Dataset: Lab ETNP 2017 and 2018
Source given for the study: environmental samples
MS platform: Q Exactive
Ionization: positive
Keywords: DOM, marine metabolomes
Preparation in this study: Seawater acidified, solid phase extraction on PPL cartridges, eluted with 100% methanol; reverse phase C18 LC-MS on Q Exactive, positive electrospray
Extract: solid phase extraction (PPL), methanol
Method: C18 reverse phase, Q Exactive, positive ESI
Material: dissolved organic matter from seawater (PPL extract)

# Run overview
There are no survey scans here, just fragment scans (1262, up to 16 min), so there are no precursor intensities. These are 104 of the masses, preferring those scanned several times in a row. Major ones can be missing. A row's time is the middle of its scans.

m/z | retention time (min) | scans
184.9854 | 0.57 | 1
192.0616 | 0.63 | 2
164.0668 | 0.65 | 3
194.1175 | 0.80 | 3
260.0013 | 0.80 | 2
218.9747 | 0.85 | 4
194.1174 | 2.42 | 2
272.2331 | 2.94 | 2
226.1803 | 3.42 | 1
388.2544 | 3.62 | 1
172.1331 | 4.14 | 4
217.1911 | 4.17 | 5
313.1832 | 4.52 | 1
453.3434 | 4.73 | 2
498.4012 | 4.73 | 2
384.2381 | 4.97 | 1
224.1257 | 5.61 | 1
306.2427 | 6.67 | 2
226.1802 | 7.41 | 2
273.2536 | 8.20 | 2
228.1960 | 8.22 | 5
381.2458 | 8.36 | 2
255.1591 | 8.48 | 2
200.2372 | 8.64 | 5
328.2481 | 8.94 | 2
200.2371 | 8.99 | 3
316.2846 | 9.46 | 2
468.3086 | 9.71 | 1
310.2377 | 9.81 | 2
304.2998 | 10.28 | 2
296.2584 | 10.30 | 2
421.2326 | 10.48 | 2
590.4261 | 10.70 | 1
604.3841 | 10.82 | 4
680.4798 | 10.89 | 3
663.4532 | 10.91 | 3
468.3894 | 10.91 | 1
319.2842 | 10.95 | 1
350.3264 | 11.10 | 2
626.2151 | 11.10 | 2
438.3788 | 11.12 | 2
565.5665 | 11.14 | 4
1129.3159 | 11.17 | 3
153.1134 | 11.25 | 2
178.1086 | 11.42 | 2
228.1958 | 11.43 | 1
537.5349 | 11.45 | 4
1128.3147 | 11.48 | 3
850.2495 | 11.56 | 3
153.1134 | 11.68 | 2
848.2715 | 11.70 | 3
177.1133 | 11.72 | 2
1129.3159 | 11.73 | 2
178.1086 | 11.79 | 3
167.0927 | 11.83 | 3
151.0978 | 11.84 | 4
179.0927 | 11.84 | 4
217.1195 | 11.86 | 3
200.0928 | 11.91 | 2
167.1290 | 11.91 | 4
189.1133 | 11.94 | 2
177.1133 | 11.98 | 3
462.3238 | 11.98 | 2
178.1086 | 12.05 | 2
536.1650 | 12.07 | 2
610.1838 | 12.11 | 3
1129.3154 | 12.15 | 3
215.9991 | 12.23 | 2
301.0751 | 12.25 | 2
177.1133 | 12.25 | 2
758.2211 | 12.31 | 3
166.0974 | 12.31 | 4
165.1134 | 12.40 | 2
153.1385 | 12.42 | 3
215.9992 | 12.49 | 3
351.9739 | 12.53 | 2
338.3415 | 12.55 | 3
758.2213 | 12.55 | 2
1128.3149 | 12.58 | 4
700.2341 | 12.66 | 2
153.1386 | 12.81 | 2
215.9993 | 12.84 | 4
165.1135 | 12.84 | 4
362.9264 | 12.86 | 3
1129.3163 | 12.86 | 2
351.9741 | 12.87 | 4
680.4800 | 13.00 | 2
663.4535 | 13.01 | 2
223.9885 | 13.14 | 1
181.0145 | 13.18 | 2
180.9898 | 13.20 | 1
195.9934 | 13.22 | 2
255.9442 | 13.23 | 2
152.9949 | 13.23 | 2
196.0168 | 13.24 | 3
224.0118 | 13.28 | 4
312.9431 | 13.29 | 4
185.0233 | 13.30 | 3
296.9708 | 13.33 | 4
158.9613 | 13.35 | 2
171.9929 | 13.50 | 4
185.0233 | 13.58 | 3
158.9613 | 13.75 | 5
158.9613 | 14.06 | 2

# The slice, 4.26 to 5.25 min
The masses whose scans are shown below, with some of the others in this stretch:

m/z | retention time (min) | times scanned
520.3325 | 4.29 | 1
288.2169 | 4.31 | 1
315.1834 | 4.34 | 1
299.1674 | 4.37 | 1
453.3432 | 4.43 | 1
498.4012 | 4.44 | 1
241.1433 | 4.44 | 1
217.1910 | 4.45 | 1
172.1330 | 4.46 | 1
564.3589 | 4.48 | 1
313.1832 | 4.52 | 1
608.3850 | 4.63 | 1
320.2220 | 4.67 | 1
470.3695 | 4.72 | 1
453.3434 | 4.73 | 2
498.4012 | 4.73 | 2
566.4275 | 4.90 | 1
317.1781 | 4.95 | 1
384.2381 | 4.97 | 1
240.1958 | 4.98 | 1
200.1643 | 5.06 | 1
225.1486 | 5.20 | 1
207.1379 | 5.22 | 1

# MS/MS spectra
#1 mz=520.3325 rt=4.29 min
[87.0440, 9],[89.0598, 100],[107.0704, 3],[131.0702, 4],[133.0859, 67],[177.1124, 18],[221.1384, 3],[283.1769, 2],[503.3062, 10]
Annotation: C22H46O12, seen as [M+NH4]+. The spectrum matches undecaethylene glycol, C(COCCOCCOCCOCCOCCOCCO)OCCOCCOCCOCCO (MSI level 2). Belongs to Organic oxygen compounds / Organooxygen compounds.
Peak formulas, by exact mass:
  87.0440 C4H7O2+
  89.0598 C4H9O2+ (piece *CCOCCO)
  131.0702 C6H11O3+
  133.0859 C6H13O3+ (piece *CCOCCOCCO)
  177.1124 C8H17O4+ (piece *CCOCCOCCOCCO)
  221.1384 C10H21O5+ (piece *CCOCCOCCOCCOCCO)
  503.3062 C22H47O12+ loss of NH3

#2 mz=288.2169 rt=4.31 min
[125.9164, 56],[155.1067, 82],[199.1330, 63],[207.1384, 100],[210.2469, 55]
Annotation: Composition C15H30NO4+; not identified further. Estimated probability 0.92.
Peak formulas, by exact mass:
  155.1067 C9H15O2+
  199.1330 C11H19O3+ loss of C4H11NO
  207.1384 C13H19O2+

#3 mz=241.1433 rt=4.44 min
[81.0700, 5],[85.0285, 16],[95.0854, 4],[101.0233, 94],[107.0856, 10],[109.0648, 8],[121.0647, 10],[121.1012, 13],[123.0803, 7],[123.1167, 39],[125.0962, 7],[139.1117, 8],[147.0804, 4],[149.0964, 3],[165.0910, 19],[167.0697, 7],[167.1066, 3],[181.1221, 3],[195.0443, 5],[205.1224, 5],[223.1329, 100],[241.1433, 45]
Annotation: Likely formula C13H20O4 ([M+H]+, ion C13H21O4+). Estimated probability 0.95.
Peak formulas, by exact mass:
  81.0700 C6H9+
  85.0285 C4H5O2+
  101.0233 C4H5O3+
  107.0856 C8H11+
  109.0648 C7H9O+
  121.0647 C8H9O+
  121.1012 C9H13+
  123.0803 C8H11O+
  123.1167 C9H15+
  125.0962 C8H13O+
  139.1117 C9H15O+
  165.0910 C10H13O2+ loss of C3H8O2
  167.0697 C9H11O3+ loss of C4H10O
  205.1224 C13H17O2+ loss of 2 H2O
  223.1329 C13H19O3+ loss of H2O
  241.1433 C13H21O4+ precursor

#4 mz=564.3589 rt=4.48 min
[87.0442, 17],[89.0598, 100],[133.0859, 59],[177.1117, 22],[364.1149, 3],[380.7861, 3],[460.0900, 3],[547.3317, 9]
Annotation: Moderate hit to dodecaethylene glycol, OCCOCCOCCOCCOCCOCCOCCOCCOCCOCCOCCOCCO; C24H50O13 as [M+NH4]+. The formula is firmer than the structure. Compound class: Organic oxygen compounds > Organooxygen compounds.
Peak formulas, by exact mass:
  87.0442 C4H7O2+
  89.0598 C4H9O2+
  133.0859 C6H13O3+
  177.1117 C8H17O4+
  547.3317 C24H51O13+ loss of NH3

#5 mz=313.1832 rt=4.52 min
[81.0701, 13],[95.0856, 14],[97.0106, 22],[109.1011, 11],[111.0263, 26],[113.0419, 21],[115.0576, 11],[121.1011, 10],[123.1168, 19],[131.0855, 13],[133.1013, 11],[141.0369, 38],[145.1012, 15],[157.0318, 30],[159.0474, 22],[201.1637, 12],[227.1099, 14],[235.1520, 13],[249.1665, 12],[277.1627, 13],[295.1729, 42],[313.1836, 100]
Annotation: Best ion formula, uncertain: C17H29O3S+. Estimated probability 0.85.
Peak formulas, by exact mass:
  81.0701 C6H9+
  95.0856 C7H11+
  97.0106 C5H5S+
  109.1011 C8H13+
  111.0263 C6H7S+
  113.0419 C6H9S+
  115.0576 C6H11S+
  121.1011 C9H13+
  123.1168 C9H15+
  131.0855 C10H11+
  133.1013 C10H13+
  141.0369 C7H9OS+
  145.1012 C11H13+
  157.0318 C7H9O2S+
  159.0474 C7H11O2S+
  201.1637 C15H21+
  227.1099 C12H19O2S+ loss of C5H10O
  235.1520 C15H23S+ loss of C2H6O3
  249.1665 C16H25S+ loss of CH2O2 + H2O
  277.1627 C17H25OS+ loss of 2 H2O
  295.1729 C17H27O2S+ loss of H2O
  313.1836 C17H29O3S+ precursor

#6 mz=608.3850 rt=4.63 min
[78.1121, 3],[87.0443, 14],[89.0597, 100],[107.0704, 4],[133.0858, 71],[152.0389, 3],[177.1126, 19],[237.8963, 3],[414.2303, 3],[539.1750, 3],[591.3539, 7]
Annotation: [M+NH4]+ of C26H54O14. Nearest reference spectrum HO-PEG13-OH, OCCOCCOCCOCCOCCOCCOCCOCCOCCOCCOCCOCCOCCO; the fit is partial, so an isomer is as likely.
Peak formulas, by exact mass:
  87.0443 C4H7O2+
  89.0597 C4H9O2+
  133.0858 C6H13O3+
  177.1126 C8H17O4+

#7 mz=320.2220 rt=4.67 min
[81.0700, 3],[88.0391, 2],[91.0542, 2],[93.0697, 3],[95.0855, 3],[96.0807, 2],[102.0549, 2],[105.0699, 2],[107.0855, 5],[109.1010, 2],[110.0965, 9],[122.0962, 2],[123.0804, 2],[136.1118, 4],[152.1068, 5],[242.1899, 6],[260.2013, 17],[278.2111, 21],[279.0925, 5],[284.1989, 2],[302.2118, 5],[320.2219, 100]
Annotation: Composition C19H30NO3+; not identified further. Estimated probability 1.00.
Peak formulas, by exact mass:
  81.0700 C6H9+
  88.0391 C3H6NO2+
  91.0542 C7H7+
  93.0697 C7H9+
  95.0855 C7H11+
  96.0807 C6H10N+
  102.0549 C4H8NO2+
  105.0699 C8H9+
  107.0855 C8H11+
  109.1010 C8H13+
  110.0965 C7H12N+
  122.0962 C8H12N+
  123.0804 C8H11O+
  136.1118 C9H14N+
  152.1068 C9H14NO+
  242.1899 C17H24N+ loss of C2H6O3
  260.2013 C17H26NO+ loss of C2H4O2
  278.2111 C17H28NO2+ loss of C2H2O
  302.2118 C19H28NO2+ loss of H2O
  320.2219 C19H30NO3+ precursor

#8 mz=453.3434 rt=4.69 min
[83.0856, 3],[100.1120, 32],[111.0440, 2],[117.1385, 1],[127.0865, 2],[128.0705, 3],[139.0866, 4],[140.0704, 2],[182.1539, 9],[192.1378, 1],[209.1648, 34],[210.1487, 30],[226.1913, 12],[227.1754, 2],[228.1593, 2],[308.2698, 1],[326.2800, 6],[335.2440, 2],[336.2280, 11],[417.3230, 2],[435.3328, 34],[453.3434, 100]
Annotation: Composition C24H45N4O4+; not identified further. Estimated probability 1.00. Class: Lactams.
Peak formulas, by exact mass:
  83.0856 C6H11+
  100.1120 C6H14N+
  111.0440 C6H7O2+
  127.0865 C6H11N2O+
  128.0705 C6H10NO2+
  139.0866 C7H11N2O+
  140.0704 C7H10NO2+
  182.1539 C11H20NO+
  209.1648 C12H21N2O+
  210.1487 C12H20NO2+
  226.1913 C12H24N3O+
  227.1754 C12H23N2O2+
  228.1593 C12H22NO3+
  326.2800 C18H36N3O2+
  335.2440 C18H31N4O2+
  336.2280 C18H30N3O3+
  417.3230 C24H41N4O2+ loss of 2 H2O
  435.3328 C24H43N4O3+ loss of H2O
  453.3434 C24H45N4O4+ precursor

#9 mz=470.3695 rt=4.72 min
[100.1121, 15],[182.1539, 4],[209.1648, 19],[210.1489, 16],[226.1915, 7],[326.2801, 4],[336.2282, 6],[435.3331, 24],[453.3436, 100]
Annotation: Tentatively O=C1CCCCC(=O)NCCCCCCNC(=O)CCCCC(=O)NCCCCCCN1 (C24H44N4O4, [M+NH4]+). Estimated probability 0.68. Class: Lactams.
Peak formulas, by exact mass:
  100.1121 C6H14N+
  209.1648 C12H21N2O+
  210.1489 C12H20NO2+
  226.1915 C12H24N3O+
  435.3331 C24H43N4O3+ loss of H2O + NH3
  453.3436 C24H45N4O4+ loss of NH3
Ranked candidates for C24H44N4O4 [M+NH4]+:
  O=C1CCCCC(=O)NCCCCCCNC(=O)CCCCC(=O)NCCCCCCN1 0.68
  something else 0.32

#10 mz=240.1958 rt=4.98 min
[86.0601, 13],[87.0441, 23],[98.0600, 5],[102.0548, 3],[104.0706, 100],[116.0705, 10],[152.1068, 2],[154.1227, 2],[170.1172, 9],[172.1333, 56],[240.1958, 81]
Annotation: Composition C14H26NO2+; not identified further. Estimated probability 1.00.
Peak formulas, by exact mass:
  86.0601 C4H8NO+
  87.0441 C4H7O2+
  98.0600 C5H8NO+
  104.0706 C4H10NO2+
  116.0705 C5H10NO2+
  170.1172 C9H16NO2+ loss of C5H10
  172.1333 C9H18NO2+ loss of C5H8
  240.1958 C14H26NO2+ precursor

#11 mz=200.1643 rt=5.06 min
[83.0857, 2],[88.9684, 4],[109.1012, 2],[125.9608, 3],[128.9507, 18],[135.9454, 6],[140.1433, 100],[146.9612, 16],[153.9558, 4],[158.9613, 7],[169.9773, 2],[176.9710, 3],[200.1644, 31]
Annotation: Composition C11H22NO2+; not identified further. Estimated probability 1.00.
Peak formulas, by exact mass:
  140.1433 C9H18N+ loss of C2H4O2
  200.1644 C11H22NO2+ precursor

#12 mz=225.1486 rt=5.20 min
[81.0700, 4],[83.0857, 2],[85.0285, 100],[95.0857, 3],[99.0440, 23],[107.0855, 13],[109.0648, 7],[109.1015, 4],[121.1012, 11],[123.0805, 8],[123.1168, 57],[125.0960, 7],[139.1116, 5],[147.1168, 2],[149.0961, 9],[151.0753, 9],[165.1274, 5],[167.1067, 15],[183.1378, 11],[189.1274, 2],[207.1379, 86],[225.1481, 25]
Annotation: Likely formula C13H20O3 ([M+H]+, ion C13H21O3+). Estimated probability 0.96.
Peak formulas, by exact mass:
  81.0700 C6H9+
  85.0285 C4H5O2+
  99.0440 C5H7O2+
  107.0855 C8H11+
  109.0648 C7H9O+
  109.1015 C8H13+
  121.1012 C9H13+
  123.0805 C8H11O+
  123.1168 C9H15+
  125.0960 C8H13O+
  139.1116 C9H15O+ loss of C4H6O2
  149.0961 C10H13O+ loss of C3H8O2
  151.0753 C9H11O2+ loss of C4H10O
  165.1274 C11H17O+ loss of C2H4O2
  167.1067 C10H15O2+ loss of C3H6O
  183.1378 C11H19O2+ loss of C2H2O
  207.1379 C13H19O2+ loss of H2O
  225.1481 C13H21O3+ precursor

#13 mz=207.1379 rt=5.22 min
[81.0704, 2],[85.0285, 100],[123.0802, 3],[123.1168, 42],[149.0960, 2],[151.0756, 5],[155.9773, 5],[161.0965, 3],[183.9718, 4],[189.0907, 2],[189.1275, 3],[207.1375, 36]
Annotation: Elutes with scan 12, and together they fit one molecule, C13H20O3, as [M+H]+ there and [M+H-H2O]+ here. That would make the ion C13H19O2+.
Peak formulas, by exact mass:
  85.0285 C4H5O2+
  123.1168 C9H15+ loss of C4H4O2
  151.0756 C9H11O2+ loss of C4H8
  207.1375 C13H19O2+ precursor

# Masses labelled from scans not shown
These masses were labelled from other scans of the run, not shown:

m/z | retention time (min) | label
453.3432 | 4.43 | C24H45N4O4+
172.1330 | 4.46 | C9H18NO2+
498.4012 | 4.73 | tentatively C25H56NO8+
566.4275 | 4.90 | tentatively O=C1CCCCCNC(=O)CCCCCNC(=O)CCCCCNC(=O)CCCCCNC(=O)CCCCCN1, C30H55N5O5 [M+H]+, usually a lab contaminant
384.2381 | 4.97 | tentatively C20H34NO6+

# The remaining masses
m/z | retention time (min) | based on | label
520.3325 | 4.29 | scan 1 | putatively undecaethylene glycol, C22H46O12 [M+NH4]+, usually a lab contaminant
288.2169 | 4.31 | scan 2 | C15H30NO4+
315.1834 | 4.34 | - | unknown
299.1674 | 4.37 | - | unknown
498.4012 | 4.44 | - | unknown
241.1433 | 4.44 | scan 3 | probably C13H20O4 [M+H]+
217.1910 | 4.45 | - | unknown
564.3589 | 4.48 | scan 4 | tentatively dodecaethylene glycol or an isomer, C24H50O13 [M+NH4]+, usually a lab contaminant
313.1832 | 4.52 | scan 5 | tentatively C17H29O3S+
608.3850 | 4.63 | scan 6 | tentatively HO-PEG13-OH or an isomer, C26H54O14 [M+NH4]+, usually a lab contaminant
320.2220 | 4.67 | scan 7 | C19H30NO3+
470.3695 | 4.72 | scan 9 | tentatively O=C1CCCCC(=O)NCCCCCCNC(=O)CCCCC(=O)NCCCCCCN1, C24H44N4O4 [M+NH4]+, usually a lab contaminant
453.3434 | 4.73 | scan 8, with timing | probably [M+H]+ of the molecule that gives 470.3695 (tentatively O=C1CCCCC(=O)NCCCCCCNC(=O)CCCCC(=O)NCCCCCCN1), usually a lab contaminant
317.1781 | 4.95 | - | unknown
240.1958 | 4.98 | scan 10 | C14H26NO2+
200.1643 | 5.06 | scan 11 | C11H22NO2+
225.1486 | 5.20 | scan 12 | probably C13H20O3 [M+H]+
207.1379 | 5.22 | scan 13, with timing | probably [M+H-H2O]+ of the molecule that gives 225.1486 (C13H20O3)

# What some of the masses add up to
- At 4.72 min, 2 masses probably come from one molecule, tentatively O=C1CCCCC(=O)NCCCCCCNC(=O)CCCCC(=O)NCCCCCCN1 (C24H44N4O4), usually a lab contaminant: 470.3695 [M+NH4]+ and 453.3434 [M+H]+.
- At 5.20 min, 2 masses probably come from one molecule, C13H20O3: 225.1486 [M+H]+ and 207.1379 [M+H-H2O]+.